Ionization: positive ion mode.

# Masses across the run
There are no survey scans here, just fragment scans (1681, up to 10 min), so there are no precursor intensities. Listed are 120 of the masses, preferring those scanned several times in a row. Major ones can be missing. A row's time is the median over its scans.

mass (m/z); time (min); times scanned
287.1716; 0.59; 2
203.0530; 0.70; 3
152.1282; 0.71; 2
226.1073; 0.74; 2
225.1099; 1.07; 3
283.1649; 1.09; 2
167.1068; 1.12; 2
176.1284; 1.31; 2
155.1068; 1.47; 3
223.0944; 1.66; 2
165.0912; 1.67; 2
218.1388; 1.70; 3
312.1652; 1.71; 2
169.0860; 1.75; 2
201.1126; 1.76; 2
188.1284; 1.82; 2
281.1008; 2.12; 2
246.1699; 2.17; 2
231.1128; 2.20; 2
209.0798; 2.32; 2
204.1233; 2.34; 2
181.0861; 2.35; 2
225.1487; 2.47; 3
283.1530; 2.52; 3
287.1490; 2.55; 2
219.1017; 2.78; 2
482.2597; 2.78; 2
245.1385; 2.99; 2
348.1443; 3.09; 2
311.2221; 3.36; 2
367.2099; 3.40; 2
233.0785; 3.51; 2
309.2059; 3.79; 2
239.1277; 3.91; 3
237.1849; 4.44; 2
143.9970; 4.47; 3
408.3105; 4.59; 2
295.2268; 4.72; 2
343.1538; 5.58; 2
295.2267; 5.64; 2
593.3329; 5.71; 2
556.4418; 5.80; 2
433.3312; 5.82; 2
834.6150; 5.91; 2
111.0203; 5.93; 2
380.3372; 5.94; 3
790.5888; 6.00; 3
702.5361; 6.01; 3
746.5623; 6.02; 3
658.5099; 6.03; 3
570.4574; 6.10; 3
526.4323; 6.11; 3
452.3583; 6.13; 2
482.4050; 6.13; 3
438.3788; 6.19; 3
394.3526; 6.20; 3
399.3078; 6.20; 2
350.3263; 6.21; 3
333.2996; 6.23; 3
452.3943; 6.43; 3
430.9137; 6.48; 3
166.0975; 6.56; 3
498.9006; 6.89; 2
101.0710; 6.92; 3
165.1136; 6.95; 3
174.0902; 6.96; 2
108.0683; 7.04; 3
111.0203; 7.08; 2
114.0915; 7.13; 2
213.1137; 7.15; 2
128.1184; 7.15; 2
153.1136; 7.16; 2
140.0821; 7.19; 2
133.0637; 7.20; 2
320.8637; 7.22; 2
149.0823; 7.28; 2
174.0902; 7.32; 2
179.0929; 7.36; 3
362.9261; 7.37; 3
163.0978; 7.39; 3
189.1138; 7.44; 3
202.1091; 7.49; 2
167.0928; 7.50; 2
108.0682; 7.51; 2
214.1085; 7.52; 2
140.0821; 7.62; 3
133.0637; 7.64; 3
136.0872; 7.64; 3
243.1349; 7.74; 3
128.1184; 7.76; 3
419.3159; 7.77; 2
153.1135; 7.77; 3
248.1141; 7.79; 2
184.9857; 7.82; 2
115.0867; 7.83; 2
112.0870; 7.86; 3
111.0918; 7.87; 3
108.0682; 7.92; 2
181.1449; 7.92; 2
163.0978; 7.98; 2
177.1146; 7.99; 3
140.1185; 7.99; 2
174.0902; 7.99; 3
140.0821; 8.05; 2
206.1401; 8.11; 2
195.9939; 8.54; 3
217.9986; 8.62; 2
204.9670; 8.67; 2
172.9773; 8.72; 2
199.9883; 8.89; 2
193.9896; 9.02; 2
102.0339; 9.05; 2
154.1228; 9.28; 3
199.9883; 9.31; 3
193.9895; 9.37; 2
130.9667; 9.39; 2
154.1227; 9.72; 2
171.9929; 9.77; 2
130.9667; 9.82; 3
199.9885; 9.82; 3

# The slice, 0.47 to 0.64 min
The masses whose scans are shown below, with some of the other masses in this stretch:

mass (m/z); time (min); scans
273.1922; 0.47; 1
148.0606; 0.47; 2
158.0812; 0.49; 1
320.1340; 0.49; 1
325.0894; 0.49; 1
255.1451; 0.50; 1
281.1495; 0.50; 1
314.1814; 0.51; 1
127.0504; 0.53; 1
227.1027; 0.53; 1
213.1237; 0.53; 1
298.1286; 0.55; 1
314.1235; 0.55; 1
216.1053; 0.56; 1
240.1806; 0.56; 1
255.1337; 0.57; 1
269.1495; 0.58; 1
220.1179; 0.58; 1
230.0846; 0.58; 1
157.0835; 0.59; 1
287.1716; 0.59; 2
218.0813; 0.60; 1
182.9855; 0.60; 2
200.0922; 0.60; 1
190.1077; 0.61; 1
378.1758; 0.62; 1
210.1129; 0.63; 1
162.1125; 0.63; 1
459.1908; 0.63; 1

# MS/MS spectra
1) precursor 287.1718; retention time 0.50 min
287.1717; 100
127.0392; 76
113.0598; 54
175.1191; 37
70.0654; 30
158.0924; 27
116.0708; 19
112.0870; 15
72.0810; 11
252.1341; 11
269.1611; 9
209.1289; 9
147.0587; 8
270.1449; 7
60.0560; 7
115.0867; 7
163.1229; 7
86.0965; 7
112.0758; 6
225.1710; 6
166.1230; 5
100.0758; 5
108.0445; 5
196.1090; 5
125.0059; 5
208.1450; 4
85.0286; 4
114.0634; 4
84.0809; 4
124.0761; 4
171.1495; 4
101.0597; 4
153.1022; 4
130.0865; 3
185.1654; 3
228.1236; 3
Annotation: Ion C12H23N4O4+, likely [M+H]+ of C12H22N4O4; structure open. Likely class: Carboxylic acids and derivatives.
Peaks: 70.0654 C4H8N+ | 72.0810 C4H10N+ | 84.0809 C5H10N+ | 85.0286 C4H5O2+ | 86.0965 C5H12N+ | 100.0758 C5H10NO+ | 101.0597 C5H9O2+ | 108.0445 C6H6NO+ | 112.0758 C6H10NO+ | 112.0870 C5H10N3+ | 113.0598 C6H9O2+ | 115.0867 C5H11N2O+ | 116.0708 C5H10NO2+ | 124.0761 C7H10NO+ | 127.0392 C6H7O3+ | 130.0865 C6H12NO2+ | 153.1022 C8H13N2O+ | 158.0924 C6H12N3O2+ | 163.1229 C10H15N2+ | 166.1230 C10H16NO+ | 171.1495 C9H19N2O+ | 175.1191 C6H15N4O2+ | 185.1654 C10H21N2O+ | 196.1090 C9H14N3O2+ (loss of C3H9NO2) | 208.1450 C11H18N3O+ (loss of CH5NO3) | 209.1289 C11H17N2O2+ (loss of CH6N2O2) | 225.1710 C11H21N4O+ (loss of CH2O3) | 228.1236 C11H18NO4+ (loss of CH5N3) | 252.1341 C12H18N3O3+ (loss of H2O + NH3) | 269.1611 C12H21N4O3+ (loss of H2O) | 270.1449 C12H20N3O4+ (loss of NH3) | 287.1717 precursor
Candidates for C12H22N4O4 [M+H]+, with the chance of each: CC(=O)CCCC(=O)NC(CCCNC(=N)N)C(=O)O (in silico), p=12% | CCC(=O)CCC(=O)NC(CCCNC(=N)N)C(=O)O (in silico), p=3% | other, p=85%

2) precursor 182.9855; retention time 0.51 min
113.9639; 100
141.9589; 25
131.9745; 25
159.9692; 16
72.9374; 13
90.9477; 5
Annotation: Reads as inorganic or metal-containing ion.

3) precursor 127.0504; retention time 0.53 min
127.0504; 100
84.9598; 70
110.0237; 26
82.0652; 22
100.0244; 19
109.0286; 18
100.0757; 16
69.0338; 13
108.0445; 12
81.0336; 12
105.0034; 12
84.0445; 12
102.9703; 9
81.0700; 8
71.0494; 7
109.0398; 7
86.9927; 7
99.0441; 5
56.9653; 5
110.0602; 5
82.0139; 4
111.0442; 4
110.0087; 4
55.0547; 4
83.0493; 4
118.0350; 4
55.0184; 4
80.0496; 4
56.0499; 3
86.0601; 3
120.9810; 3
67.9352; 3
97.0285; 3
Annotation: Composition C5H7N2O2+; not identified further.

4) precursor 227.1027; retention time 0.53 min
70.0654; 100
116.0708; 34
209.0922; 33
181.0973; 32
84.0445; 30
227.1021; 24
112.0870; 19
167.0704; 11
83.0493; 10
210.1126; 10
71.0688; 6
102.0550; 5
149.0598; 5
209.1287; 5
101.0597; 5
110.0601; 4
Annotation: [M+H]+ of C10H14N2O4; probably Cyclo(Pro-Glu), O=C(O)CCC1NC(=O)C2CCCN2C1=O or a near isomer. Likely class: Carboxylic acids and derivatives.
Peaks: 70.0654 C4H8N+ | 83.0493 C5H7O+ | 84.0445 C4H6NO+ | 101.0597 C5H9O2+ | 102.0550 C4H8NO2+ | 110.0601 C6H8NO+ | 116.0708 C5H10NO2+ | 149.0598 C9H9O2+ (loss of CH6N2O2) | 167.0704 C9H11O3+ (loss of CH4N2O) | 181.0973 C9H13N2O2+ (loss of CH2O2) | 209.0922 C10H13N2O3+ (loss of H2O) | 227.1021 precursor

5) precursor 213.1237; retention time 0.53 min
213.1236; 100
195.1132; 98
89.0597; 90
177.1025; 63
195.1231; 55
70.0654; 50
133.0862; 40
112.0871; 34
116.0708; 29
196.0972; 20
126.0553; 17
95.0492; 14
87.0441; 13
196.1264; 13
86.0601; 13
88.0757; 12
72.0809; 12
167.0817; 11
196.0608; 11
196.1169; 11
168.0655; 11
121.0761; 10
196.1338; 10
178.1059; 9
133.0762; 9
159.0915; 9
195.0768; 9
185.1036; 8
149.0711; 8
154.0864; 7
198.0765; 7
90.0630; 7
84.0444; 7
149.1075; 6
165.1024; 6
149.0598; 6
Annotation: Ion C10H17N2O3+, likely [M+H]+ of C10H16N2O3; structure open.
Peaks: 70.0654 C4H8N+ | 72.0809 C4H10N+ | 84.0444 C4H6NO+ | 86.0601 C4H8NO+ | 87.0441 C4H7O2+ | 88.0757 C4H10NO+ | 89.0597 C4H9O2+ | 95.0492 C6H7O+ | 116.0708 C5H10NO2+ (loss of C5H7NO) | 121.0761 C7H9N2+ (loss of C3H8O3) | 126.0553 C6H8NO2+ (loss of C4H9NO) | 133.0762 C8H9N2+ | 133.0862 C6H13O3+ (loss of C4H4N2) | 149.0598 C9H9O2+ | 149.0711 C8H9N2O+ | 149.1075 C9H13N2+ (loss of CH2O2 + H2O) | 154.0864 C8H12NO2+ (loss of C2H5NO) | 159.0915 C10H11N2+ (loss of 3 H2O) | 165.1024 C9H13N2O+ (loss of CH4O2) | 167.0817 C8H11N2O2+ (loss of C2H6O) | 168.0655 C8H10NO3+ (loss of C2H7N) | 177.1025 C10H13N2O+ (loss of 2 H2O) | 195.1132 C10H15N2O2+ (loss of H2O) | 196.0972 C10H14NO3+ (loss of NH3) | 213.1236 precursor
Candidates for C10H16N2O3 [M+H]+, with the chance of each: OCCc1cnc(CCO)c(CCO)n1 (in silico), p=13% | other, p=87%

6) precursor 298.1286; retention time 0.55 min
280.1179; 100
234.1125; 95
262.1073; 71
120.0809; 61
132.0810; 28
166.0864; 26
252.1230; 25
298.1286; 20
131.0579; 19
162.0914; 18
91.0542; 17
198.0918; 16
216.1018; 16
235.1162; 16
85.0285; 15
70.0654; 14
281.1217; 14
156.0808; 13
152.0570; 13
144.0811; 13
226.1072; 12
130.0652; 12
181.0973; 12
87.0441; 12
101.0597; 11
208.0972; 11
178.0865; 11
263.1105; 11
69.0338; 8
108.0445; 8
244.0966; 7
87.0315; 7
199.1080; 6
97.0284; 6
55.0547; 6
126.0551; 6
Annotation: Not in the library, but it fragments like a known compound (O=CC(NC(Cc1ccccc1)C(=O)O)C(O)C(O)C(O)CO) offset by -30.0106 = -CH2O. 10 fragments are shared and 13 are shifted. Ion C14H20NO6+, neutral C14H19NO6. The link is tentative.
Peaks: 69.0338 C4H5O+ | 85.0285 C4H5O2+ | 87.0441 C4H7O2+ | 91.0542 C7H7+ | 97.0284 C5H5O2+ | 120.0809 C8H10N+ | 130.0652 C9H8N+ | 132.0810 C9H10N+ | 144.0811 C10H10N+ | 156.0808 C11H10N+ | 162.0914 C10H12NO+ | 166.0864 C9H12NO2+ | 178.0865 C10H12NO2+ | 198.0918 C13H12NO+ | 208.0972 C11H14NO3+ (loss of C3H6O3) | 216.1018 C13H14NO2+ | 234.1125 C13H16NO3+ (loss of CH2O2 + H2O) | 244.0966 C14H14NO3+ (loss of 3 H2O) | 252.1230 C13H18NO4+ (loss of CH2O2) | 262.1073 C14H16NO4+ (loss of 2 H2O) | 280.1179 C14H18NO5+ (loss of H2O) | 298.1286 precursor

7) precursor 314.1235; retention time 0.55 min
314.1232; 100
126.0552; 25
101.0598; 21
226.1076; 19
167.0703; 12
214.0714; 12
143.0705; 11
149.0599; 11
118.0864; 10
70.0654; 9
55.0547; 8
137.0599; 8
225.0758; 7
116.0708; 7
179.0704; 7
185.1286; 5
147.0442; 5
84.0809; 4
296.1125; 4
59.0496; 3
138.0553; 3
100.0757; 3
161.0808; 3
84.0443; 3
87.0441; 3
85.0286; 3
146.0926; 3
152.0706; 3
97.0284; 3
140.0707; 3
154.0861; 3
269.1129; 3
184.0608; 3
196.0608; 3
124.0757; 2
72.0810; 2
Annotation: Composition C14H20NO7+; not identified further.
Peaks: 55.0547 C4H7+ | 59.0496 C3H7O+ | 70.0654 C4H8N+ | 72.0810 C4H10N+ | 84.0443 C4H6NO+ | 84.0809 C5H10N+ | 85.0286 C4H5O2+ | 87.0441 C4H7O2+ | 97.0284 C5H5O2+ | 100.0757 C5H10NO+ | 101.0598 C5H9O2+ | 116.0708 C5H10NO2+ | 118.0864 C5H12NO2+ | 124.0757 C7H10NO+ | 126.0552 C6H8NO2+ | 137.0599 C8H9O2+ | 138.0553 C7H8NO2+ | 140.0707 C7H10NO2+ | 143.0705 C7H11O3+ | 147.0442 C9H7O2+ | 149.0599 C9H9O2+ | 152.0706 C8H10NO2+ | 154.0861 C8H12NO2+ | 161.0808 C7H13O4+ | 167.0703 C9H11O3+ | 179.0704 C10H11O3+ | 184.0608 C8H10NO4+ | 196.0608 C9H10NO4+ | 214.0714 C9H12NO5+ | 225.0758 C11H13O5+ (loss of C3H7NO2) | 226.1076 C11H16NO4+ (loss of C3H4O3) | 296.1125 C14H18NO6+ (loss of H2O) | 314.1232 precursor

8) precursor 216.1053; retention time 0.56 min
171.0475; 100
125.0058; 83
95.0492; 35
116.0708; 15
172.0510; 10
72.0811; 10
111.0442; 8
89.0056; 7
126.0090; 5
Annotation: Ion C10H18NO2S+, likely [M+H]+ of C10H17NO2S; structure open.
Peaks: 72.0811 C4H10N+ | 89.0056 C3H5OS+ | 95.0492 C6H7O+ | 111.0442 C6H7O2+ | 116.0708 C5H10NO2+ | 171.0475 C8H11O2S+ (loss of C2H7N)
Candidates for C10H17NO2S [M+H]+, with the chance of each: CN(C)Cc1ccc(CSCCO)o1, p=30% | 2-[[5-(ethylaminomethyl)furan-2-yl]methylsulfanyl]ethanol, CCNCc1ccc(CSCCO)o1, p=13% | other, p=57%

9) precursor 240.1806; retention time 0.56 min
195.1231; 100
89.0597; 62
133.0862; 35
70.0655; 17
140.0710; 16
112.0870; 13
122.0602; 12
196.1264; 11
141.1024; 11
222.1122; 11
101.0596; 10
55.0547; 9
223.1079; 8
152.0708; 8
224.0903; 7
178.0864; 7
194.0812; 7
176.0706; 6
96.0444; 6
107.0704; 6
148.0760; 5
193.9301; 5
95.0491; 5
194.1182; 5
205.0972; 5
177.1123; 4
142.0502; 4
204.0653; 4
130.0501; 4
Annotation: Ion C10H26NO5+, likely [M+NH4]+ of C10H22O5; structure open. Likely class: Organooxygen compounds. A better scan would help confirm this.
Peaks: 55.0547 C4H7+ | 89.0597 C4H9O2+ | 95.0491 C6H7O+ | 101.0596 C5H9O2+ | 107.0704 C4H11O3+ | 177.1123 C8H17O4+ | 195.1231 C8H19O5+ (loss of C2H7N)
Candidates for C10H22O5 [M+NH4]+, with the chance of each: 3,6,9,12-Tetraoxatetradecan-1-ol, CCOCCOCCOCCOCCO, p=39% | other, p=61%

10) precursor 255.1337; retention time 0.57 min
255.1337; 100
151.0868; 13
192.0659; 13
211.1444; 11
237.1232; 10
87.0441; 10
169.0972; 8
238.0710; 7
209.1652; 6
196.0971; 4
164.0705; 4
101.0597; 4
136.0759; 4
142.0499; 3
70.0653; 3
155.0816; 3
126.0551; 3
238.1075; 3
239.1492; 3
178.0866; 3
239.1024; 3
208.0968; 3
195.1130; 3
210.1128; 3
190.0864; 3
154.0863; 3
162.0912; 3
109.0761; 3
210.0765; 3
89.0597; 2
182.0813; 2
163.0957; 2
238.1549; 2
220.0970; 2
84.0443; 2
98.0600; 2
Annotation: Tentative composition C12H19N2O4+.
Peaks: 70.0653 C4H8N+ | 84.0443 C4H6NO+ | 87.0441 C4H7O2+ | 89.0597 C4H9O2+ | 98.0600 C5H8NO+ | 101.0597 C5H9O2+ | 109.0761 C6H9N2+ | 126.0551 C6H8NO2+ | 136.0759 C8H10NO+ | 142.0499 C6H8NO3+ | 151.0868 C8H11N2O+ | 154.0863 C8H12NO2+ | 155.0816 C7H11N2O2+ | 162.0912 C10H12NO+ (loss of C2H7NO3) | 163.0957 C7H15O4+ (loss of C5H4N2) | 164.0705 C9H10NO2+ (loss of C3H9NO2) | 169.0972 C8H13N2O2+ (loss of C4H6O2) | 178.0866 C10H12NO2+ (loss of C2H7NO2) | 182.0813 C9H12NO3+ (loss of C3H7NO) | 190.0864 C11H12NO2+ | 192.0659 C10H10NO3+ | 195.1130 C10H15N2O2+ (loss of C2H4O2) | 196.0971 C10H14NO3+ (loss of C2H5NO) | 208.0968 C11H14NO3+ (loss of CH5NO) | 210.0765 C10H12NO4+ (loss of C2H7N) | 210.1128 C11H16NO3+ (loss of CH3NO) | 211.1444 C11H19N2O2+ (loss of CO2) | 220.0970 C12H14NO3+ (loss of H2O + NH3) | 237.1232 C12H17N2O3+ (loss of H2O) | 238.1075 C12H16NO4+ (loss of NH3) | 239.1024 C11H15N2O4+ (loss of CH4) | 255.1337 precursor

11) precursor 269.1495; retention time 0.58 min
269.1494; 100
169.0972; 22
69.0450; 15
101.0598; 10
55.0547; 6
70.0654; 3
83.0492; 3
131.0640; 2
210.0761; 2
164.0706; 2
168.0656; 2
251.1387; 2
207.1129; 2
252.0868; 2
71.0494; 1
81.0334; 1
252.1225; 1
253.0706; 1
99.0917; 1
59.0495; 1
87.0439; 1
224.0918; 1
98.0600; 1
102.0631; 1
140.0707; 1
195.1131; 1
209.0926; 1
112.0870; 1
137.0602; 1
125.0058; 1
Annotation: Tentative composition C13H21N2O4+. A better scan would help confirm this.
Peaks: 55.0547 C4H7+ | 59.0495 C3H7O+ | 69.0450 C3H5N2+ | 70.0654 C4H8N+ | 81.0334 C5H5O+ | 83.0492 C5H7O+ | 87.0439 C4H7O2+ | 98.0600 C5H8NO+ | 99.0917 C5H11N2+ | 101.0598 C5H9O2+ | 137.0602 C8H9O2+ | 140.0707 C7H10NO2+ | 164.0706 C9H10NO2+ | 168.0656 C8H10NO3+ | 169.0972 C8H13N2O2+ | 195.1131 C10H15N2O2+ (loss of C3H6O2) | 207.1129 C11H15N2O2+ (loss of C2H6O2) | 209.0926 C10H13N2O3+ (loss of C3H8O) | 210.0761 C10H12NO4+ (loss of C3H9N) | 224.0918 C11H14NO4+ (loss of C2H7N) | 251.1387 C13H19N2O3+ (loss of H2O) | 252.1225 C13H18NO4+ (loss of NH3) | 269.1494 precursor

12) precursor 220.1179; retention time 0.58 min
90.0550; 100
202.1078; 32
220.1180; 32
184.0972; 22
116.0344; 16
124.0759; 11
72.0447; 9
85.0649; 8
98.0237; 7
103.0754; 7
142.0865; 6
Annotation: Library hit: pantothenic acid; C9H17NO5; [M+H]+; CC(C)(CO)C(O)C(=O)NCCC(=O)O. Regioisomers cannot be ruled out by MS2. (Organooxygen compounds).
Peaks: 72.0447 C3H6NO+ | 85.0649 C5H9O+ | 90.0550 C3H8NO2+ | 98.0237 C4H4NO2+ | 103.0754 C5H11O2+ from *C(O)C(C)(C)CO | 116.0344 C4H6NO3+ from *C(=O)NCCC(=O)O | 124.0759 C7H10NO+ | 142.0865 C7H12NO2+ (loss of C2H6O3) | 184.0972 C9H14NO3+ (loss of 2 H2O) | 202.1078 C9H16NO4+ (loss of H2O) | 220.1180 precursor

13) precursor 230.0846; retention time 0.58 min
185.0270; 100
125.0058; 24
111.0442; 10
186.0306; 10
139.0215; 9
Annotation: Tentative composition C10H16NO3S+.
Peaks: 111.0442 C6H7O2+ | 125.0058 C6H5OS+ | 139.0215 C7H7OS+ (loss of C3H9NO2) | 185.0270 C8H9O3S+ (loss of C2H7N)

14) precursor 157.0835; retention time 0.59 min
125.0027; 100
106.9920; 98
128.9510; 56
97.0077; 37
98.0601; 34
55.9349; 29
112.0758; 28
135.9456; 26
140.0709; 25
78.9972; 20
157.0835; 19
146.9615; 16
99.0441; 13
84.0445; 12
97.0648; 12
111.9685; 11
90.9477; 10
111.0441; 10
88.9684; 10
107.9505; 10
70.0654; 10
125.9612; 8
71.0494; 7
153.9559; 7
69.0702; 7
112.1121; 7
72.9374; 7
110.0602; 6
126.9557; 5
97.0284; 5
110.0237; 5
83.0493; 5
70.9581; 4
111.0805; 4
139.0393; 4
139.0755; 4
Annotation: Tentative composition C6H14NaO3+. A better scan would help confirm this. Much of the strong signal is not assigned to this ion.

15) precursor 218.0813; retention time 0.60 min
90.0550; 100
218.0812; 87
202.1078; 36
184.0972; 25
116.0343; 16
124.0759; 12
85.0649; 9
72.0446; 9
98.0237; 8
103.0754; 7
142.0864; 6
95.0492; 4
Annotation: Tentative composition C12H12NO3+. This ion alone may not settle the call.

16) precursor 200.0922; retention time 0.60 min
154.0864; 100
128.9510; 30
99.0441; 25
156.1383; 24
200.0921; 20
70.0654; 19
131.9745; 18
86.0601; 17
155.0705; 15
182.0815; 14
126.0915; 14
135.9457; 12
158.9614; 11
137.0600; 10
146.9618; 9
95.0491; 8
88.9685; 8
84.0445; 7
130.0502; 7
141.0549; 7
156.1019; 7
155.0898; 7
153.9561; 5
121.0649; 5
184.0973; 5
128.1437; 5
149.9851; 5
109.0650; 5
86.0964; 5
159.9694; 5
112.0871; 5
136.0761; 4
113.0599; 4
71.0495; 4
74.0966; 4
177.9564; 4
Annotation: Tentative composition C9H14NO4+. Likely class: Carboxylic acids and derivatives.
Peaks: 70.0654 C4H8N+ | 71.0495 C4H7O+ | 84.0445 C4H6NO+ | 86.0601 C4H8NO+ | 86.0964 C5H12N+ | 95.0491 C6H7O+ | 99.0441 C5H7O2+ | 109.0650 C7H9O+ (loss of C2H5NO3) | 113.0599 C6H9O2+ (loss of C3H5NO2) | 121.0649 C8H9O+ (loss of CH5NO3) | 126.0915 C7H12NO+ (loss of C2H2O3) | 130.0502 C5H8NO3+ (loss of C4H6O) | 136.0761 C8H10NO+ (loss of CH2O2 + H2O) | 137.0600 C8H9O2+ (loss of CH5NO2) | 141.0549 C7H9O3+ (loss of C2H5NO) | 154.0864 C8H12NO2+ (loss of CH2O2) | 155.0705 C8H11O3+ (loss of CH3NO) | 156.1019 C8H14NO2+ (loss of CO2) | 182.0815 C9H12NO3+ (loss of H2O) | 200.0921 precursor

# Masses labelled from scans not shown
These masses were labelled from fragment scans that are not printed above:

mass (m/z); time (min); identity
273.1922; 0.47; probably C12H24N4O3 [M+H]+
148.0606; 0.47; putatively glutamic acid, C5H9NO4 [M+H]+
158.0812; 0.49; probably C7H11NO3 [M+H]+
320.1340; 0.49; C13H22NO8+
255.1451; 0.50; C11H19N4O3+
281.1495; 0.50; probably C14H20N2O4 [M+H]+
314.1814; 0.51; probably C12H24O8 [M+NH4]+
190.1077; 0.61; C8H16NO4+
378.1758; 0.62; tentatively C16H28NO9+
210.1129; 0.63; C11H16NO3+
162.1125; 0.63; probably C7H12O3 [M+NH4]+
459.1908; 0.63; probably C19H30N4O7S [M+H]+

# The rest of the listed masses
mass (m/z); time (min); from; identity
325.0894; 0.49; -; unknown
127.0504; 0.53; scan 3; probably C5H7N2O2+
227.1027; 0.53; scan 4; likely Cyclo(Pro-Glu) or an isomer, C10H14N2O4 [M+H]+
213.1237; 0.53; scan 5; probably C10H16N2O3 [M+H]+
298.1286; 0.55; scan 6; C14H20NO6+
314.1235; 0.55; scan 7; C14H20NO7+
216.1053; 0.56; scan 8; probably C10H17NO2S [M+H]+
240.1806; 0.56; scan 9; probably C10H22O5 [M+NH4]+
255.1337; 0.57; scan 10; tentatively C12H19N2O4+
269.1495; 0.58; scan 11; tentatively C13H21N2O4+
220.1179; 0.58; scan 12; putatively pantothenic acid, C9H17NO5 [M+H]+
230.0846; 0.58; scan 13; tentatively C10H16NO3S+
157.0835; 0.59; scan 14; tentatively C6H14NaO3+ (the spectrum may be mixed)
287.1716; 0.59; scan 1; probably C12H22N4O4 [M+H]+
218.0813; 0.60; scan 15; tentatively C12H12NO3+
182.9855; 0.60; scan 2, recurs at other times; probably an inorganic or metal-containing ion (perhaps background, or a peak's tail)
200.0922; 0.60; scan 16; tentatively C9H14NO4+